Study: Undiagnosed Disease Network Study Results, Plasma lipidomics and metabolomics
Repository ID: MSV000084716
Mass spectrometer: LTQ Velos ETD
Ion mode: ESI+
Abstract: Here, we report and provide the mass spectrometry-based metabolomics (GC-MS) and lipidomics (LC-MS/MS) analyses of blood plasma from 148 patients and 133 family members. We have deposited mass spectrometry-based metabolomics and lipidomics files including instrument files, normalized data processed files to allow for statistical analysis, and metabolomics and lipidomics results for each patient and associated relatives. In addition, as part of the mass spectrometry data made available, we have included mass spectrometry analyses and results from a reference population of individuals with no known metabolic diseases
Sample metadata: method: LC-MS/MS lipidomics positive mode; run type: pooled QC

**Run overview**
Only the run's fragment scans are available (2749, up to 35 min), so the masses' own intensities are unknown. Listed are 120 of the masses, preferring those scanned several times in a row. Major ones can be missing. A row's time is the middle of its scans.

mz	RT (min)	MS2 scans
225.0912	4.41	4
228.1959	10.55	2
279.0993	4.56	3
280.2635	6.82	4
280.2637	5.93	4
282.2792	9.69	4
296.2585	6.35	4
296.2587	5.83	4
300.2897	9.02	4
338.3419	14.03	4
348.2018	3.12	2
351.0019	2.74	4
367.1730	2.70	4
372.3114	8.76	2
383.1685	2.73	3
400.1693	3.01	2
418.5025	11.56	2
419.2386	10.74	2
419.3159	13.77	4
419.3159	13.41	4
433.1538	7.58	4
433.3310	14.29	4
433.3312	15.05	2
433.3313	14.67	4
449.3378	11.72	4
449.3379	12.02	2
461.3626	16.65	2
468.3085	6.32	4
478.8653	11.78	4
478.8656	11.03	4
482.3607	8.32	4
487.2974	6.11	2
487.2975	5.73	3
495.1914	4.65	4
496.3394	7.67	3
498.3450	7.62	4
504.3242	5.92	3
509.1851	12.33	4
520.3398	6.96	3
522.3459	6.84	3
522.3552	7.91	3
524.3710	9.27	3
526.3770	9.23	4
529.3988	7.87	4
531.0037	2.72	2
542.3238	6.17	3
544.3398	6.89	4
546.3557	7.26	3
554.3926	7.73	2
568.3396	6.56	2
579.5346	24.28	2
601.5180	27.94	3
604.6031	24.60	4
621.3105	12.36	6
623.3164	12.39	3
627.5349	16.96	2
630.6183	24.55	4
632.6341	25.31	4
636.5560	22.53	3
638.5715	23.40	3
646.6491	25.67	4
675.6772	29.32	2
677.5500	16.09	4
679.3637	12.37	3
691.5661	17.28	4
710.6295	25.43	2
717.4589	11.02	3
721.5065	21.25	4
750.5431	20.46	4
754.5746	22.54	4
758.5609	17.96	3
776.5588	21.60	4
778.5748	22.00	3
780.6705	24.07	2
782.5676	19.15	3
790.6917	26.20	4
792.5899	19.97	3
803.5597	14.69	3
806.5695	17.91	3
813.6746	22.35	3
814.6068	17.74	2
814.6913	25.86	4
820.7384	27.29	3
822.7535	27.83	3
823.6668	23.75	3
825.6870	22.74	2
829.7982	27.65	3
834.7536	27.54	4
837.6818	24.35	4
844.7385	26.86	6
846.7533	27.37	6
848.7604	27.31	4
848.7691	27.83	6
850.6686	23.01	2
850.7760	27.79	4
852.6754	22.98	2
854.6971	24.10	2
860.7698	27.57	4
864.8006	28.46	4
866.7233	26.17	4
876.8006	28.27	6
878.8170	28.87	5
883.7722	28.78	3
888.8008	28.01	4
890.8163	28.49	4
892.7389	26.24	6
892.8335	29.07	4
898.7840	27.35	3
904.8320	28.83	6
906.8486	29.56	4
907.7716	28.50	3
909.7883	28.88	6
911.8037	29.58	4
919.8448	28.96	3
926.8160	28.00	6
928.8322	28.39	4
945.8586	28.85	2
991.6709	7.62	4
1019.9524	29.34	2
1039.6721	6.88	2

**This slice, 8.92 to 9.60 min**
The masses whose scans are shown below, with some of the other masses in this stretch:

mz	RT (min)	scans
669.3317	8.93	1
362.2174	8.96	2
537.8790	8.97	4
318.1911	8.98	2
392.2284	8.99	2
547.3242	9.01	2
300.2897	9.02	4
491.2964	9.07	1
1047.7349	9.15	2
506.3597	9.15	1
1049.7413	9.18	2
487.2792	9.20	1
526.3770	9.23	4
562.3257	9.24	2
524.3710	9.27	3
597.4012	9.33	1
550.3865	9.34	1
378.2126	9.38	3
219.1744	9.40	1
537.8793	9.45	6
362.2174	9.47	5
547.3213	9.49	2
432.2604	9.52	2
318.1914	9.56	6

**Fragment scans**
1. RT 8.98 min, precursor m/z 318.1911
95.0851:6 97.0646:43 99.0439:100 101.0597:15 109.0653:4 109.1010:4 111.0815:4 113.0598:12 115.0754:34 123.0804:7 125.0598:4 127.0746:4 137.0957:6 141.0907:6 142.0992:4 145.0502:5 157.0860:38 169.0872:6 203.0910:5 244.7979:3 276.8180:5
C15H28NO6+; most likely C15H24O6 as [M+NH4]+. No structure assigned. Estimated probability 0.87.
Peak formulas, by exact mass: 95.0851 = C7H11+ | 97.0646 = C6H9O+ | 99.0439 = C5H7O2+ | 101.0597 = C5H9O2+ | 109.0653 = C7H9O+ | 113.0598 = C6H9O2+ | 115.0754 = C6H11O2+ | 123.0804 = C8H11O+ | 127.0746 = C7H11O2+ | 137.0957 = C9H13O+ | 141.0907 = C8H13O2+ | 145.0502 = C6H9O4+ | 157.0860 = C8H13O3+ | 203.0910 = C9H15O5+
Candidates for C15H24O6 [M+NH4]+, with the chance of each: CC=COC1C(C2COC(C)(C)O2)OC2OC(C)(C)OC21: 0.11 | something else: 0.89

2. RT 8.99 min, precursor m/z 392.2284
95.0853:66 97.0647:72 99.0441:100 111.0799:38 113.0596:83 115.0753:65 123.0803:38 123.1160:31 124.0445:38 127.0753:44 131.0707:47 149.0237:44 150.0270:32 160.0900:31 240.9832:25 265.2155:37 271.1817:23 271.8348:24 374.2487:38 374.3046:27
Ion formula probably C18H34NO8+. Estimated probability 0.66.
Peak formulas, by exact mass: 95.0853 = C7H11+ | 97.0647 = C6H9O+ | 99.0441 = C5H7O2+ | 111.0799 = C7H11O+ | 113.0596 = C6H9O2+ | 115.0753 = C6H11O2+ | 123.0803 = C8H11O+ | 123.1160 = C9H15+ | 127.0753 = C7H11O2+ | 131.0707 = C6H11O3+ | 149.0237 = C8H5O3+ | 265.2155 = C17H29O2+

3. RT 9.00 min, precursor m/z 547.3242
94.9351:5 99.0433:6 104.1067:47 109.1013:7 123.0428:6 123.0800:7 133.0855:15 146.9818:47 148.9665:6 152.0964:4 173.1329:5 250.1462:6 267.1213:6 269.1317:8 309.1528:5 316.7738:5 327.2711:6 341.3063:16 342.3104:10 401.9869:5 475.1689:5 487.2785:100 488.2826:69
Fragments with one fitting formula: 109.1013 C8H13+, 104.1067 C5H14NO+. Possible markers: 104.1067 (choline). No confident formula. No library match.

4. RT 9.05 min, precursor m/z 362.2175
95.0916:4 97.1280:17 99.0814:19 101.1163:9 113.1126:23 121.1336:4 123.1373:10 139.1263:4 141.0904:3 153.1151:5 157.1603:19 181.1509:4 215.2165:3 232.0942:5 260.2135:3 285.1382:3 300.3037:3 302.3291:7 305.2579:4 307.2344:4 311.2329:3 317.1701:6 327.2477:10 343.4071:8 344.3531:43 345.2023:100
The ion is C17H32NO7+. This scan alone may not settle the call.

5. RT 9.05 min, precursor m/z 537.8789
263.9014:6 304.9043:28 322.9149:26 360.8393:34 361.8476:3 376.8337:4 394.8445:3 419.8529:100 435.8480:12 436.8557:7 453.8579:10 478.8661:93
Reads as inorganic or metal-containing ion. Estimated probability 0.80.

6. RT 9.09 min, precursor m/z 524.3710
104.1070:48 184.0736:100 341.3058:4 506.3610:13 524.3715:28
Level 3: LPC 18:0 | C26H54NO7P | [M+H]+.
Peak formulas, by exact mass: 104.1070 = C5H14NO+ | 184.0736 = C5H15NO4P+ | 506.3610 = C26H53NO6P+ (loss of H2O) | 524.3715 = C26H55NO7P+ precursor

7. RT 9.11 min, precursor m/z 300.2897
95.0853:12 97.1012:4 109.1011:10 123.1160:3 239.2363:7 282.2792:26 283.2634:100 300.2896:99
Likely Palmitoylethanolamide, CCCCCCCCCCCCCCCC(=O)NCCO or a close isomer (C18H37NO2, [M+H]+). Estimated probability 0.74. Class: Organonitrogen compounds.
Peak formulas, by exact mass: 95.0853 = C7H11+ | 109.1011 = C8H13+ | 239.2363 = C16H31O+ (loss of C2H7NO) | 282.2792 = C18H36NO+ (loss of H2O) | 283.2634 = C18H35O2+ (loss of NH3) | 300.2896 = C18H38NO2+ precursor

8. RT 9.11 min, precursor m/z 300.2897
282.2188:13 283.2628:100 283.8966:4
The ion is C18H38NO2+. Estimated probability 0.99.
Peak formulas, by exact mass: 283.2628 = C18H35O2+ (loss of NH3)

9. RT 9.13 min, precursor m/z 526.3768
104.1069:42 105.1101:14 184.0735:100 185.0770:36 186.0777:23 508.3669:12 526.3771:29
Ion formula probably C26H55NO7P+. The selected precursor is its M+2 isotope peak. Estimated probability 0.83.

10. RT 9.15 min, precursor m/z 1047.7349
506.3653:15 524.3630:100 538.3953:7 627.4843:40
The ion is C52H109N2O14P2+. Some main peaks are unassigned, so the spectrum may be mixed.

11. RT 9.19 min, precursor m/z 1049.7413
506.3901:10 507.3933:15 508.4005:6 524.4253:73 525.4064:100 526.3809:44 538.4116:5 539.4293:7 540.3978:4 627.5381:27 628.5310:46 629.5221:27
The ion is C52H109N2O14P2+. The selected precursor is its M+2 isotope peak.

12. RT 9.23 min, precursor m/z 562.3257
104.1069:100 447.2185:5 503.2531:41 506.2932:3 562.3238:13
Appears at about the same time as scan 6, and together they fit one molecule, C26H54NO7P, as [M+H]+ there and [M+K]+ here. A weak lead: LPC 18:0, C26H54NO7P, [M+K]+. Estimated probability 0.69.
Peak formulas, by exact mass: 104.1069 = C5H14NO+ | 503.2531 = C23H45KO7P+ (loss of C3H9N) | 562.3238 = C26H54KNO7P+ precursor

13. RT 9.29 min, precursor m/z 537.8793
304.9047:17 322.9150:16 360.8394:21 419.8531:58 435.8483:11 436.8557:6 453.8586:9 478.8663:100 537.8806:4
Reads as inorganic or metal-containing ion. Estimated probability 0.80.

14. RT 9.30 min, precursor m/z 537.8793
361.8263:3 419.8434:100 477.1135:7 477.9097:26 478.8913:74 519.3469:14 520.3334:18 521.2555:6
Reads as inorganic or metal-containing ion. This scan alone may not settle the call. Estimated probability 0.78.

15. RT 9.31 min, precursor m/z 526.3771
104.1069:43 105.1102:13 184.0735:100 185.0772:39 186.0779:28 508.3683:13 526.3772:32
The ion is C26H55NO7P+. Estimated probability 0.97. Class: Glycerophospholipids. The selected precursor is its M+2 isotope peak.

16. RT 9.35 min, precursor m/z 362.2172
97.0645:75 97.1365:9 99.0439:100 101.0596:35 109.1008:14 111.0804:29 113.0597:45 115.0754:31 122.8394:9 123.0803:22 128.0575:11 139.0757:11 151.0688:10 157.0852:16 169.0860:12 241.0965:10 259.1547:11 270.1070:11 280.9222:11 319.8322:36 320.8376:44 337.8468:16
C17H32NO7+; most likely C17H28O7 as [M+NH4]+. No structure assigned. This scan alone may not settle the call. Estimated probability 0.75.
Peak formulas, by exact mass: 97.0645 = C6H9O+ | 99.0439 = C5H7O2+ | 101.0596 = C5H9O2+ | 109.1008 = C8H13+ | 111.0804 = C7H11O+ | 113.0597 = C6H9O2+ | 115.0754 = C6H11O2+ | 123.0803 = C8H11O+ | 139.0757 = C8H11O2+ | 157.0852 = C8H13O3+ | 169.0860 = C9H13O3+ | 259.1547 = C13H23O5+

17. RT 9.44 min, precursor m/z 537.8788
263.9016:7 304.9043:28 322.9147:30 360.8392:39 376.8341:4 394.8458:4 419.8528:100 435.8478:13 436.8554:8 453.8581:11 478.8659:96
Reads as inorganic or metal-containing ion. Estimated probability 0.80.

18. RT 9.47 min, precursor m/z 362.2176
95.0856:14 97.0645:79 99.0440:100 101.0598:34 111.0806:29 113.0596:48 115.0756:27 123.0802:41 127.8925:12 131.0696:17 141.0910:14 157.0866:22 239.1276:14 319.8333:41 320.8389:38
C17H32NO7+; most likely C17H28O7 as [M+NH4]+. No structure assigned. Estimated probability 0.78.
Peak formulas, by exact mass: 95.0856 = C7H11+ | 97.0645 = C6H9O+ | 99.0440 = C5H7O2+ | 101.0598 = C5H9O2+ | 111.0806 = C7H11O+ | 113.0596 = C6H9O2+ | 115.0756 = C6H11O2+ | 123.0802 = C8H11O+ | 131.0696 = C6H11O3+ | 141.0910 = C8H13O2+ | 157.0866 = C8H13O3+

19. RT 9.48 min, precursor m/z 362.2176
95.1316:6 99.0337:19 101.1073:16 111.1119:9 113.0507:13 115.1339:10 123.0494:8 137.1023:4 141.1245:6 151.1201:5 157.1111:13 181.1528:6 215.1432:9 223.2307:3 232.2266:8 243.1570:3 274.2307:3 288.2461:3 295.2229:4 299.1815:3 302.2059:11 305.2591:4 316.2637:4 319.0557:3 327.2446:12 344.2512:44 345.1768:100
The ion is C17H32NO7+. This scan alone may not settle the call.

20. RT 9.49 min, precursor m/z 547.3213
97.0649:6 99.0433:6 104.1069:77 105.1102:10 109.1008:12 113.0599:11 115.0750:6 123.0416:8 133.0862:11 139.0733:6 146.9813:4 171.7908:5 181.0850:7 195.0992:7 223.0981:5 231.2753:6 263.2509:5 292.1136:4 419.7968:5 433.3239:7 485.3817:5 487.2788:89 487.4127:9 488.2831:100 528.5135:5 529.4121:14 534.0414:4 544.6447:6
Fragments with one fitting formula: 133.0862 C6H13O3+, 113.0599 C6H9O2+, 109.1008 C8H13+, 104.1069 C5H14NO+, 97.0649 C6H9O+. Possible markers: 104.1069 (choline). No confident formula. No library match.

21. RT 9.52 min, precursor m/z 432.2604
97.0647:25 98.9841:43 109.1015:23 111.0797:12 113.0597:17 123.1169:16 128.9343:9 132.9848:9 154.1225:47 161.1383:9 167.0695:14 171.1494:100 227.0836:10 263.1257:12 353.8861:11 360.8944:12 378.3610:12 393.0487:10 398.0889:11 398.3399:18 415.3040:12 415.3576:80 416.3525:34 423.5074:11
Fragments with one fitting formula: 171.1494 C9H19N2O+, 154.1225 C9H16NO+, 123.1169 C9H15+, 113.0597 C6H9O2+, 109.1015 C8H13+, 97.0647 C6H9O+. No confident formula. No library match.

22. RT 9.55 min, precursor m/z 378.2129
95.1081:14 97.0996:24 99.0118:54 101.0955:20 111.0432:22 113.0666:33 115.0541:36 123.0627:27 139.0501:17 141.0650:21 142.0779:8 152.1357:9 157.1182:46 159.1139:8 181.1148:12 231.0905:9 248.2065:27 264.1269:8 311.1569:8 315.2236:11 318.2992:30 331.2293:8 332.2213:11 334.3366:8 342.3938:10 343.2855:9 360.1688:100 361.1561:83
Fragments with one fitting formula: 139.0501 C6H7N2O2+, 115.0541 C9H7+. No confident formula. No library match.

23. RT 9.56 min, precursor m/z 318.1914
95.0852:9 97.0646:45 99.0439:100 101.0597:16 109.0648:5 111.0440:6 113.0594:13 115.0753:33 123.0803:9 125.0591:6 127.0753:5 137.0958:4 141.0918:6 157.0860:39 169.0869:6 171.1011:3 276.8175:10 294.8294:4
C15H28NO6+; most likely C15H24O6 as [M+NH4]+. No structure assigned. Estimated probability 0.87.
Peak formulas, by exact mass: 95.0852 = C7H11+ | 97.0646 = C6H9O+ | 99.0439 = C5H7O2+ | 101.0597 = C5H9O2+ | 109.0648 = C7H9O+ | 111.0440 = C6H7O2+ | 113.0594 = C6H9O2+ | 115.0753 = C6H11O2+ | 123.0803 = C8H11O+ | 125.0591 = C7H9O2+ | 127.0753 = C7H11O2+ | 137.0958 = C9H13O+ | 141.0918 = C8H13O2+ | 157.0860 = C8H13O3+ | 169.0869 = C9H13O3+
Candidates for C15H24O6 [M+NH4]+, with the chance of each: CC=COC1C(C2COC(C)(C)O2)OC2OC(C)(C)OC21: 0.11 | something else: 0.89

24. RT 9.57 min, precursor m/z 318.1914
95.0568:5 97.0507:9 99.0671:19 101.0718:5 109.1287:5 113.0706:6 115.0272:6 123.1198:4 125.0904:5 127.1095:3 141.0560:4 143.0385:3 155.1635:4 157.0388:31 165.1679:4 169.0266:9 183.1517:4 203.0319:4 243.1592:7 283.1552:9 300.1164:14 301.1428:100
The ion is C15H28NO6+. This scan alone may not settle the call. Some main peaks are unassigned, so the spectrum may be mixed.

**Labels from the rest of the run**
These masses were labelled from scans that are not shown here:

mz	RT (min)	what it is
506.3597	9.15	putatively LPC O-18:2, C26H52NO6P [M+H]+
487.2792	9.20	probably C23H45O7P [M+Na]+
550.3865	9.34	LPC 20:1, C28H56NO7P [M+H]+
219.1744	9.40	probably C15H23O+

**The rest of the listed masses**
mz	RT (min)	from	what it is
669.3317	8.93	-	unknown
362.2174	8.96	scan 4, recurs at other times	probably C17H32NO7+ (perhaps background, or a peak's tail)
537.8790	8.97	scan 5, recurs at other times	probably an inorganic or metal-containing ion (perhaps background, or a peak's tail)
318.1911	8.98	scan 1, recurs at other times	probably C15H24O6 [M+NH4]+ (perhaps background, or a peak's tail)
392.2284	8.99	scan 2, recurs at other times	tentatively C18H34NO8+ (perhaps background, or a peak's tail)
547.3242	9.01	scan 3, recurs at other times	unknown (perhaps background, or a peak's tail)
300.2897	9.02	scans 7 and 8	likely Palmitoylethanolamide or an isomer, C18H37NO2 [M+H]+
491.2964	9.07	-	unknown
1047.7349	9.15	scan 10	probably C52H109N2O14P2+ (the spectrum may be mixed)
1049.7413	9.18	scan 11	perhaps an isotope peak of C52H109N2O14P2+
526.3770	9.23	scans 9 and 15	perhaps an isotope peak of C26H55NO7P+
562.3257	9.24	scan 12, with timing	probably [M+K]+ of the molecule that gives 524.3710 (LPC 18:0)
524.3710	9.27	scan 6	LPC 18:0, C26H54NO7P [M+H]+
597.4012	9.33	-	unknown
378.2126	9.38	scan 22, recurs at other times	unknown (perhaps background, or a peak's tail)
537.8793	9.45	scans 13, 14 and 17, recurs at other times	probably an inorganic or metal-containing ion (perhaps background, or a peak's tail)
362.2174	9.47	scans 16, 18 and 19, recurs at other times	probably C17H28O7 [M+NH4]+ (perhaps background, or a peak's tail)
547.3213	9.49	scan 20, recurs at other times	unknown (perhaps background, or a peak's tail)
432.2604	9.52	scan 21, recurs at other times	unknown (perhaps background, or a peak's tail)
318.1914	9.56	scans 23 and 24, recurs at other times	probably C15H24O6 [M+NH4]+ (perhaps background, or a peak's tail)

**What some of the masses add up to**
- At 9.27 min, 2 masses probably come from one molecule, LPC 18:0 (C26H54NO7P): 524.3710 [M+H]+ and 562.3257 [M+K]+.